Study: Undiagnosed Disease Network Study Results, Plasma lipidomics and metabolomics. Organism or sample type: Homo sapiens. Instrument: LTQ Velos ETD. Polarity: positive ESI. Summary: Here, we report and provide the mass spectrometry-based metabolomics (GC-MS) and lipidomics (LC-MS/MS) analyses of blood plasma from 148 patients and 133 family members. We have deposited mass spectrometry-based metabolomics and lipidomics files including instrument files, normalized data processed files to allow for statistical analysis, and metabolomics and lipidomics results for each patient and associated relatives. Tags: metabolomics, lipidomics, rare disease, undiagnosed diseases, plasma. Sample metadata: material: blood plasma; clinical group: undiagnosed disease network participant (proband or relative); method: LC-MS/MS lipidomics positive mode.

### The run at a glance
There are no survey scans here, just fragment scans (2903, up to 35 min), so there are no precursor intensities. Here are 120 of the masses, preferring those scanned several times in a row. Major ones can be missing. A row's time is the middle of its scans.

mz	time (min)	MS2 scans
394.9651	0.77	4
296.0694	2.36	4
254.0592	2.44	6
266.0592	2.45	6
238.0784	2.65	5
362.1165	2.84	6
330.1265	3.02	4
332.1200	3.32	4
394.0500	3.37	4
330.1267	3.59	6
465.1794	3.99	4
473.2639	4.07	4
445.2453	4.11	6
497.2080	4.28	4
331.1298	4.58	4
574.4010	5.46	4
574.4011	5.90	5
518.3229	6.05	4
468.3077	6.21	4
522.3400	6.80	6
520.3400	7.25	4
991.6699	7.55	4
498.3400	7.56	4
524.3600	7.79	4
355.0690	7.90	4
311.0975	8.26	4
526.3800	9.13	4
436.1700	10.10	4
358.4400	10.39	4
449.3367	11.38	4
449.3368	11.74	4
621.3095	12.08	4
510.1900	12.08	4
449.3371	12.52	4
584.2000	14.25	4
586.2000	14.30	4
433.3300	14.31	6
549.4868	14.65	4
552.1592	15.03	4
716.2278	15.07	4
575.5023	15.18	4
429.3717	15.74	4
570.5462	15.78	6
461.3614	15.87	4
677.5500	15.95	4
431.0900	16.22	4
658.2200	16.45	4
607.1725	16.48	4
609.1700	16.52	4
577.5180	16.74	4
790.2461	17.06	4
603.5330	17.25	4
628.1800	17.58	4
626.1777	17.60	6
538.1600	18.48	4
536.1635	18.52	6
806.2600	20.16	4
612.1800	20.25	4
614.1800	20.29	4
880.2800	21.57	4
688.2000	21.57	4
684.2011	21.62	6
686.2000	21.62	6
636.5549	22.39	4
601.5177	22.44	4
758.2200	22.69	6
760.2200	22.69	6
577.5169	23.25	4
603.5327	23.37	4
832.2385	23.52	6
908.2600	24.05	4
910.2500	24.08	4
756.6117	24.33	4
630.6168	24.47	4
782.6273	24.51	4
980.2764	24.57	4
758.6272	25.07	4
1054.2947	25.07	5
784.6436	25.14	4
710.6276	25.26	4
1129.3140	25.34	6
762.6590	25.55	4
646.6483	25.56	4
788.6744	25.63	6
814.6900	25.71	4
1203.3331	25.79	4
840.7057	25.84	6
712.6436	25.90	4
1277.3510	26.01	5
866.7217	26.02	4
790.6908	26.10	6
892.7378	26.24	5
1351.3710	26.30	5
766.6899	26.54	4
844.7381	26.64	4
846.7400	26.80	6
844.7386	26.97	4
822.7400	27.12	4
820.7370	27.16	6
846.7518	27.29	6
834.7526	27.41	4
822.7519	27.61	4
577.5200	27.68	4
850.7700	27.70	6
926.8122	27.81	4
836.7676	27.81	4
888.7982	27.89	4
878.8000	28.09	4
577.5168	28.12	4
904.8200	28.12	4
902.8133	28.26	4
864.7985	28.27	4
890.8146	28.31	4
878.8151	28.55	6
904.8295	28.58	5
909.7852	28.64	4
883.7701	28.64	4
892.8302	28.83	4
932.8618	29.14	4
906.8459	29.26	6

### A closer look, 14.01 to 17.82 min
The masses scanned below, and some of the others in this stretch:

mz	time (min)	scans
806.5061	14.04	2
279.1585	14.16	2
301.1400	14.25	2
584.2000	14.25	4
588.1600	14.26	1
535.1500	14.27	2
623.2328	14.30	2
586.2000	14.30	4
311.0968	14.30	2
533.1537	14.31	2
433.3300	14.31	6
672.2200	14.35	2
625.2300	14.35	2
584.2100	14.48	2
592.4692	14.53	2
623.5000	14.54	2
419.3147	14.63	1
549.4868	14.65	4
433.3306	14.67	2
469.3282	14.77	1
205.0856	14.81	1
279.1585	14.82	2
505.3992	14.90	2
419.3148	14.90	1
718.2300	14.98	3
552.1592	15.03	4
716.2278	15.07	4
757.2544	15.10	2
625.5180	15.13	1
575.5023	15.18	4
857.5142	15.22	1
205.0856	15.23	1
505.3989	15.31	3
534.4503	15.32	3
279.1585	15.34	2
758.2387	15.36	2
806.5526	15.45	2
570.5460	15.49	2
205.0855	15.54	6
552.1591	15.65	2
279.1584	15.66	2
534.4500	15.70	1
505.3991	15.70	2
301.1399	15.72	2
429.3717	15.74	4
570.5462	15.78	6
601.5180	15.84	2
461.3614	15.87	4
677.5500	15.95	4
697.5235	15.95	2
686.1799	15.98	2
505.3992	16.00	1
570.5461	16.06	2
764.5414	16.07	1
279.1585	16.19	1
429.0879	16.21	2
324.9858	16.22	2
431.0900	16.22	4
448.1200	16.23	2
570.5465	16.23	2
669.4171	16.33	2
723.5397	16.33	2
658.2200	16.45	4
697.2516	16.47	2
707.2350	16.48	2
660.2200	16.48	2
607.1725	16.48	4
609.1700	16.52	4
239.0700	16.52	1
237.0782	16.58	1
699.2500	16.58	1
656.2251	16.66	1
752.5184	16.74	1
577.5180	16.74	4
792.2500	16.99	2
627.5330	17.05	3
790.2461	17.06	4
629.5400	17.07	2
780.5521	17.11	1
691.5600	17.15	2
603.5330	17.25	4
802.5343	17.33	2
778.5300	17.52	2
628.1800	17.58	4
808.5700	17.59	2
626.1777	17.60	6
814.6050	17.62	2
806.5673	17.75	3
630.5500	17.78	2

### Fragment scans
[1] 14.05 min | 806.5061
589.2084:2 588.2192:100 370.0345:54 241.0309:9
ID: Best ion formula, uncertain: C48H69N3NaO6+. This scan alone may not settle the call. Some main peaks are unassigned, so the spectrum may be mixed.

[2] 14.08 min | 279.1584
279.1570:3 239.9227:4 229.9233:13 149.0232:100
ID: C16H23O4+; most likely C16H22O4 as [M+H]+. No structure assigned. Confidence 0.92.
Fragment ions: 149.0232 C8H5O3+ | 279.1570 precursor

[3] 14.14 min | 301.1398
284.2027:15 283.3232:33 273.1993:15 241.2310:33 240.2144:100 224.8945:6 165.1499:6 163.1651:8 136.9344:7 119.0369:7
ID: Best ion formula, uncertain: C16H22NaO4+. This ion alone may not settle the call. Some main peaks are unassigned, so the spectrum may be mixed.

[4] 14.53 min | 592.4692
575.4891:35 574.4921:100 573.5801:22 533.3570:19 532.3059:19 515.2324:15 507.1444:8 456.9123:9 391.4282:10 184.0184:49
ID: Composition C32H67NO6P+; not identified further. This scan alone may not settle the call. Some main peaks are unassigned, so the spectrum may be mixed.

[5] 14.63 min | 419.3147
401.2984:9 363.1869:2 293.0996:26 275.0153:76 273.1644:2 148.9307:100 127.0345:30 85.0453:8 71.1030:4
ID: Composition C26H43O4+; not identified further. This scan alone may not settle the call. Some main peaks are unassigned, so the spectrum may be mixed.

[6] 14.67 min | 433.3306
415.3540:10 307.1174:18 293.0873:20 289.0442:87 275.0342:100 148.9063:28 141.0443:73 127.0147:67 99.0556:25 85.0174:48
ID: Best ion formula, uncertain: C27H45O4+. This scan alone may not settle the call. Some main peaks are unassigned, so the spectrum may be mixed.

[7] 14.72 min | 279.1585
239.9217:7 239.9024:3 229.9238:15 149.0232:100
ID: C16H23O4+; most likely C16H22O4 as [M+H]+. No structure assigned. Confidence 0.75. Class: Benzene and substituted derivatives. This scan alone may not settle the call.
Fragment ions: 149.0232 C8H5O3+
Possible structures for C16H22O4 [M+H]+ (probability): 0.22 Octyl hydrogen phthalate, CCCCCCCCOC(=O)c1ccccc1C(=O)O | 0.06 Diisobutyl phthalate, CC(C)COC(=O)c1ccccc1C(=O)OCC(C)C | 0.06 Dibutyl phthalate, CCCCOC(=O)c1ccccc1C(=O)OCCCC | 0.66 none of these

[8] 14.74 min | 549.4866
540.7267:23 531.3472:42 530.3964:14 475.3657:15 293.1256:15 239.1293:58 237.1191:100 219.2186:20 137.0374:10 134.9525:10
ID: Composition C35H65O4+; not identified further. This scan alone may not settle the call. Some main peaks are unassigned, so the spectrum may be mixed.

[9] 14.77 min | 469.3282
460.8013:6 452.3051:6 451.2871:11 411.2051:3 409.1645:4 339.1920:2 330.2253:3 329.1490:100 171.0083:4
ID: Best ion formula, uncertain: C28H46NaO4+. This ion alone may not settle the call. Some main peaks are unassigned, so the spectrum may be mixed.

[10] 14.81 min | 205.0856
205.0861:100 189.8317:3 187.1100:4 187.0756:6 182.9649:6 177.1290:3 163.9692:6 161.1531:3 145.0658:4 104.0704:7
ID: Composition C12H13O3+; not identified further. This scan alone may not settle the call.

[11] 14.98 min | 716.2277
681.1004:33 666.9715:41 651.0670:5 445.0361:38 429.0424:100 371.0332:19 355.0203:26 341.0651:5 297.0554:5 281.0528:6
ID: Reads as siloxane background ion. This scan alone may not settle the call. Confidence 0.93.

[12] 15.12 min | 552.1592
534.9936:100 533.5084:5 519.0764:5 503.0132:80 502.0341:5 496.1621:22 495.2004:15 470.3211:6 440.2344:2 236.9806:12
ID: Reads as siloxane background ion. This scan alone may not settle the call. Confidence 0.93.

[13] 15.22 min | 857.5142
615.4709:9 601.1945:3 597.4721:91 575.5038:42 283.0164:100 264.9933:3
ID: C43H79NaO13P+; most likely C43H79O13P as [M+Na]+. No structure assigned. Confidence 0.81.
Fragment ions: 575.5038 C37H67O4+ | 615.4709 C33H69NaO6P+

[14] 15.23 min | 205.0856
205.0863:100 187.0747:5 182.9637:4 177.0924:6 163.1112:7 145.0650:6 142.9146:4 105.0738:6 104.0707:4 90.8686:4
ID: Best ion formula, uncertain: C12H13O3+.

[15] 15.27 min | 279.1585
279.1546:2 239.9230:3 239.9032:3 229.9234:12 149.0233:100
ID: C16H23O4+; most likely C16H22O4 as [M+H]+. No structure assigned. Confidence 0.92.
Fragment ions: 149.0233 C8H5O3+

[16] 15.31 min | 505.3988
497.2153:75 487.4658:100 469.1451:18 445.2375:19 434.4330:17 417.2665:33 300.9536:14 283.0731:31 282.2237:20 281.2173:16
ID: Best ion formula, uncertain: C30H53N2O4+. This scan alone may not settle the call. Some main peaks are unassigned, so the spectrum may be mixed.

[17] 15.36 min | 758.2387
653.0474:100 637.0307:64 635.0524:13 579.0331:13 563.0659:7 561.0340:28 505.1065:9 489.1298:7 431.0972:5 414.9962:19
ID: Reads as siloxane background ion. This scan alone may not settle the call. Confidence 0.93.

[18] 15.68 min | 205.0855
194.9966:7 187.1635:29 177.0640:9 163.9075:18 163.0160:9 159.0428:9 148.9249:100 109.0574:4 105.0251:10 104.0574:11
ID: Best ion formula, uncertain: C12H13O3+. This scan alone may not settle the call. Some main peaks are unassigned, so the spectrum may be mixed.

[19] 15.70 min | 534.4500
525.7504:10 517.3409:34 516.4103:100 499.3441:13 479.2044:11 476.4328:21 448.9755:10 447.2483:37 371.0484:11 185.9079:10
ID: Best ion formula, uncertain: C33H60NO4+. Some main peaks are unassigned, so the spectrum may be mixed.

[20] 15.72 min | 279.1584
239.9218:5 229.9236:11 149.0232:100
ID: C16H23O4+; most likely C16H22O4 as [M+H]+. No structure assigned. Confidence 0.92. Class: Benzene and substituted derivatives.
Fragment ions: 149.0232 C8H5O3+

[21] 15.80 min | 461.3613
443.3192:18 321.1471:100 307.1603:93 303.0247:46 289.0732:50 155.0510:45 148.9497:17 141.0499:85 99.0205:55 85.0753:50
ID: Composition C29H49O4+; not identified further. This scan alone may not settle the call. Some main peaks are unassigned, so the spectrum may be mixed.

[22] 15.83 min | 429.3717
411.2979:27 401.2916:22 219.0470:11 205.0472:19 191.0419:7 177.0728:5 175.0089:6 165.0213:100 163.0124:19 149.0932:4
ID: Composition C29H49O2+; not identified further. This scan alone may not settle the call. Some main peaks are unassigned, so the spectrum may be mixed.

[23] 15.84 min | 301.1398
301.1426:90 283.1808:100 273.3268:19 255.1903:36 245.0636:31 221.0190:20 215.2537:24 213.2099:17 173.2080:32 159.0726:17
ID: Best ion formula, uncertain: C16H22NaO4+. This scan alone may not settle the call.

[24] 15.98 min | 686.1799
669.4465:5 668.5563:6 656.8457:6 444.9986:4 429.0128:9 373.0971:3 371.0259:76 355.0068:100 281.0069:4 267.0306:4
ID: Reads as siloxane background ion. This scan alone may not settle the call. Confidence 0.93.

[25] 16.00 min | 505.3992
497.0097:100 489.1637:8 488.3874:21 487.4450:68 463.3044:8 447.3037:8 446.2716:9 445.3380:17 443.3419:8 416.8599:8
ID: Best ion formula, uncertain: C30H53N2O4+. This scan alone may not settle the call. Some main peaks are unassigned, so the spectrum may be mixed.

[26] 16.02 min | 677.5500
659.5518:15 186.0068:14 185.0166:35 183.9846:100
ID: Reads as inorganic or metal-containing ion. This scan alone may not settle the call. Confidence 0.78.

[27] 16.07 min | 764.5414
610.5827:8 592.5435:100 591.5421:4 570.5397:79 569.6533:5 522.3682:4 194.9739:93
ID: Best ion formula, uncertain: C40H79NO10P+. This scan alone may not settle the call.

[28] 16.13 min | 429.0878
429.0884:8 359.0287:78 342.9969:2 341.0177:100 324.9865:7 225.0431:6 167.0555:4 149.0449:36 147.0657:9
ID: Reads as siloxane background ion. Confidence 0.95.

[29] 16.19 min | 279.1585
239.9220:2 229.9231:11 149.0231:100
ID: C16H23O4+; most likely C16H22O4 as [M+H]+. No structure assigned. Confidence 0.92. Class: Benzene and substituted derivatives.
Fragment ions: 149.0231 C8H5O3+

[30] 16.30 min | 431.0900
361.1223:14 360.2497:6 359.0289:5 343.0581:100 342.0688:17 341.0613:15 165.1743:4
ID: Reads as inorganic or metal-containing ion. This scan alone may not settle the call. Confidence 0.77.

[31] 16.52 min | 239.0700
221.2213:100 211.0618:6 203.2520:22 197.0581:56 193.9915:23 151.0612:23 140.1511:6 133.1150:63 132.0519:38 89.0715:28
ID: By mass alone: 151.0612 C6H7N4O+, 89.0715 C3H9N2O+.

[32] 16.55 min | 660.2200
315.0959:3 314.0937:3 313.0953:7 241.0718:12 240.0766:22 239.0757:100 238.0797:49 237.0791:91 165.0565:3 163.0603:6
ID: Ranked ion formulas (unconfirmed): C31H38N3O11S+, score 0.10.

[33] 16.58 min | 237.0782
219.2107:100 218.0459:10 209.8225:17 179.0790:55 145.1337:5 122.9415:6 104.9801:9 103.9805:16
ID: Best ion formula, uncertain: C12H14ClN2O+. This scan alone may not settle the call. Some main peaks are unassigned, so the spectrum may be mixed.

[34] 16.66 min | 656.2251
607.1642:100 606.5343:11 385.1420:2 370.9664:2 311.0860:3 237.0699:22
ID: Ranked ion formulas (unconfirmed): C40H34NO8+, score 0.22.

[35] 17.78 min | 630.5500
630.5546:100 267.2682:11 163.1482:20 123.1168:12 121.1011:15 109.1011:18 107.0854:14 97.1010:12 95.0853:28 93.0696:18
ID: By mass alone: 163.1482 C12H19+, 123.1168 C9H15+, 121.1011 C9H13+, 109.1011 C8H13+, 107.0854 C8H11+, 97.1010 C7H13+, 95.0853 C7H11+, 93.0696 C7H9+.

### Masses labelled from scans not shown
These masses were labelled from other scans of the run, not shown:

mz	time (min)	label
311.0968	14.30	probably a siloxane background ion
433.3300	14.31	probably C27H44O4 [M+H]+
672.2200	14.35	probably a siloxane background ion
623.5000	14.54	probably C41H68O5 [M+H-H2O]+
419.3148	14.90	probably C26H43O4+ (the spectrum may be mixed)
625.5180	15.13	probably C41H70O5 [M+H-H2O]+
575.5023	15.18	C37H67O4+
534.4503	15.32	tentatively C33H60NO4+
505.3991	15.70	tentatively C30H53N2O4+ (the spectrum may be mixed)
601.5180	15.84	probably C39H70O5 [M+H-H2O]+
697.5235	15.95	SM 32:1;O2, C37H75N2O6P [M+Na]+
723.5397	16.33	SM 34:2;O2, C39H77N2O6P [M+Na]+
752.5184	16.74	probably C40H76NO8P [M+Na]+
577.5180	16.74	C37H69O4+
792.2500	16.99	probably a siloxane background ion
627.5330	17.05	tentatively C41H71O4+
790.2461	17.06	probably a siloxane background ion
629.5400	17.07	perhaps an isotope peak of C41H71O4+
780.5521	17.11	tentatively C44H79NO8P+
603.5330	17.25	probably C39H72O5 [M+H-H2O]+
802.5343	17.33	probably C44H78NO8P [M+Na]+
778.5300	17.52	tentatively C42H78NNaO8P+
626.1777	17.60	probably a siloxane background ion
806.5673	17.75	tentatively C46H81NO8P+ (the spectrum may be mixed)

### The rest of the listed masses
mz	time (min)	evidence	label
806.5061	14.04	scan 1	tentatively C48H69N3NaO6+ (the spectrum may be mixed)
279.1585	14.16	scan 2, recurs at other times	probably C16H22O4 [M+H]+ (perhaps background, or a peak's tail)
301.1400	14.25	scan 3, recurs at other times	tentatively C16H22NaO4+ (the spectrum may be mixed) (perhaps background, or a peak's tail)
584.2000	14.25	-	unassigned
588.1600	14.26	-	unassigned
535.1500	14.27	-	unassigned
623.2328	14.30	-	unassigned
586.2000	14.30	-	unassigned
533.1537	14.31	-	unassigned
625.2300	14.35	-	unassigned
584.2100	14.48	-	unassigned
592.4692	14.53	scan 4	probably C32H67NO6P+ (the spectrum may be mixed)
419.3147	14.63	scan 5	probably C26H43O4+ (the spectrum may be mixed)
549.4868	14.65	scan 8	probably C35H65O4+ (the spectrum may be mixed)
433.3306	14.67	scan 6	tentatively C27H45O4+ (the spectrum may be mixed)
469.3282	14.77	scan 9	tentatively C28H46NaO4+ (the spectrum may be mixed)
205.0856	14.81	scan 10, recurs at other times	probably C12H13O3+ (perhaps background, or a peak's tail)
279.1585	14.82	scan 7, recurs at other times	probably C16H22O4 [M+H]+ (perhaps background, or a peak's tail)
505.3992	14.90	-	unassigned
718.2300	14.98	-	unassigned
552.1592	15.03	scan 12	probably a siloxane background ion
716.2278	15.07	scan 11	probably a siloxane background ion
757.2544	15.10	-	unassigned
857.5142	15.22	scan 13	probably C43H79O13P [M+Na]+
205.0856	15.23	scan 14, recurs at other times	tentatively C12H13O3+ (perhaps background, or a peak's tail)
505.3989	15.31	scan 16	tentatively C30H53N2O4+ (the spectrum may be mixed)
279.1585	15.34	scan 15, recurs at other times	probably C16H22O4 [M+H]+ (perhaps background, or a peak's tail)
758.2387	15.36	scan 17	probably a siloxane background ion
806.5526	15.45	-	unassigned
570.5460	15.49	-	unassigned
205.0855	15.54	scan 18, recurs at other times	tentatively C12H13O3+ (the spectrum may be mixed) (perhaps background, or a peak's tail)
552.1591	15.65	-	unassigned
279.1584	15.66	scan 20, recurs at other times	probably C16H22O4 [M+H]+ (perhaps background, or a peak's tail)
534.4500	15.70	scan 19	tentatively C33H60NO4+ (the spectrum may be mixed)
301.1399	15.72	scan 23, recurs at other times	tentatively C16H22NaO4+ (perhaps background, or a peak's tail)
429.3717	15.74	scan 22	probably C29H49O2+ (the spectrum may be mixed)
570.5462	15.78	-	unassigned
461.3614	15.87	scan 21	probably C29H49O4+ (the spectrum may be mixed)
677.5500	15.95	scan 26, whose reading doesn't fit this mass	unassigned
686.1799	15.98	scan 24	probably a siloxane background ion
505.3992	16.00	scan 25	tentatively C30H53N2O4+ (the spectrum may be mixed)
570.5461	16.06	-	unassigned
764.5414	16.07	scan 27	tentatively C40H79NO10P+
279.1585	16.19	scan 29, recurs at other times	probably C16H22O4 [M+H]+ (perhaps background, or a peak's tail)
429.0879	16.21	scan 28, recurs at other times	probably a siloxane background ion (perhaps background, or a peak's tail)
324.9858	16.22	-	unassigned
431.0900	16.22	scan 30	probably an inorganic or metal-containing ion
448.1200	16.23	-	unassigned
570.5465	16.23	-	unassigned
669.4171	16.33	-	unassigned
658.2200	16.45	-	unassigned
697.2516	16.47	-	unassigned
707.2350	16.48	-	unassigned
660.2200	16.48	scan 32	unassigned
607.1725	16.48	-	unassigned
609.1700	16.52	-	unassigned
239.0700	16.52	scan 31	unassigned
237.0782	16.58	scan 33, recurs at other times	tentatively C12H14ClN2O+ (the spectrum may be mixed) (perhaps background, or a peak's tail)
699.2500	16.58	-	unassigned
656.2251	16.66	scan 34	unassigned
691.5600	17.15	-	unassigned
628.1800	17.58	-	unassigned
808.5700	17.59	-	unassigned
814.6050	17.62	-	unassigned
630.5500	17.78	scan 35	unassigned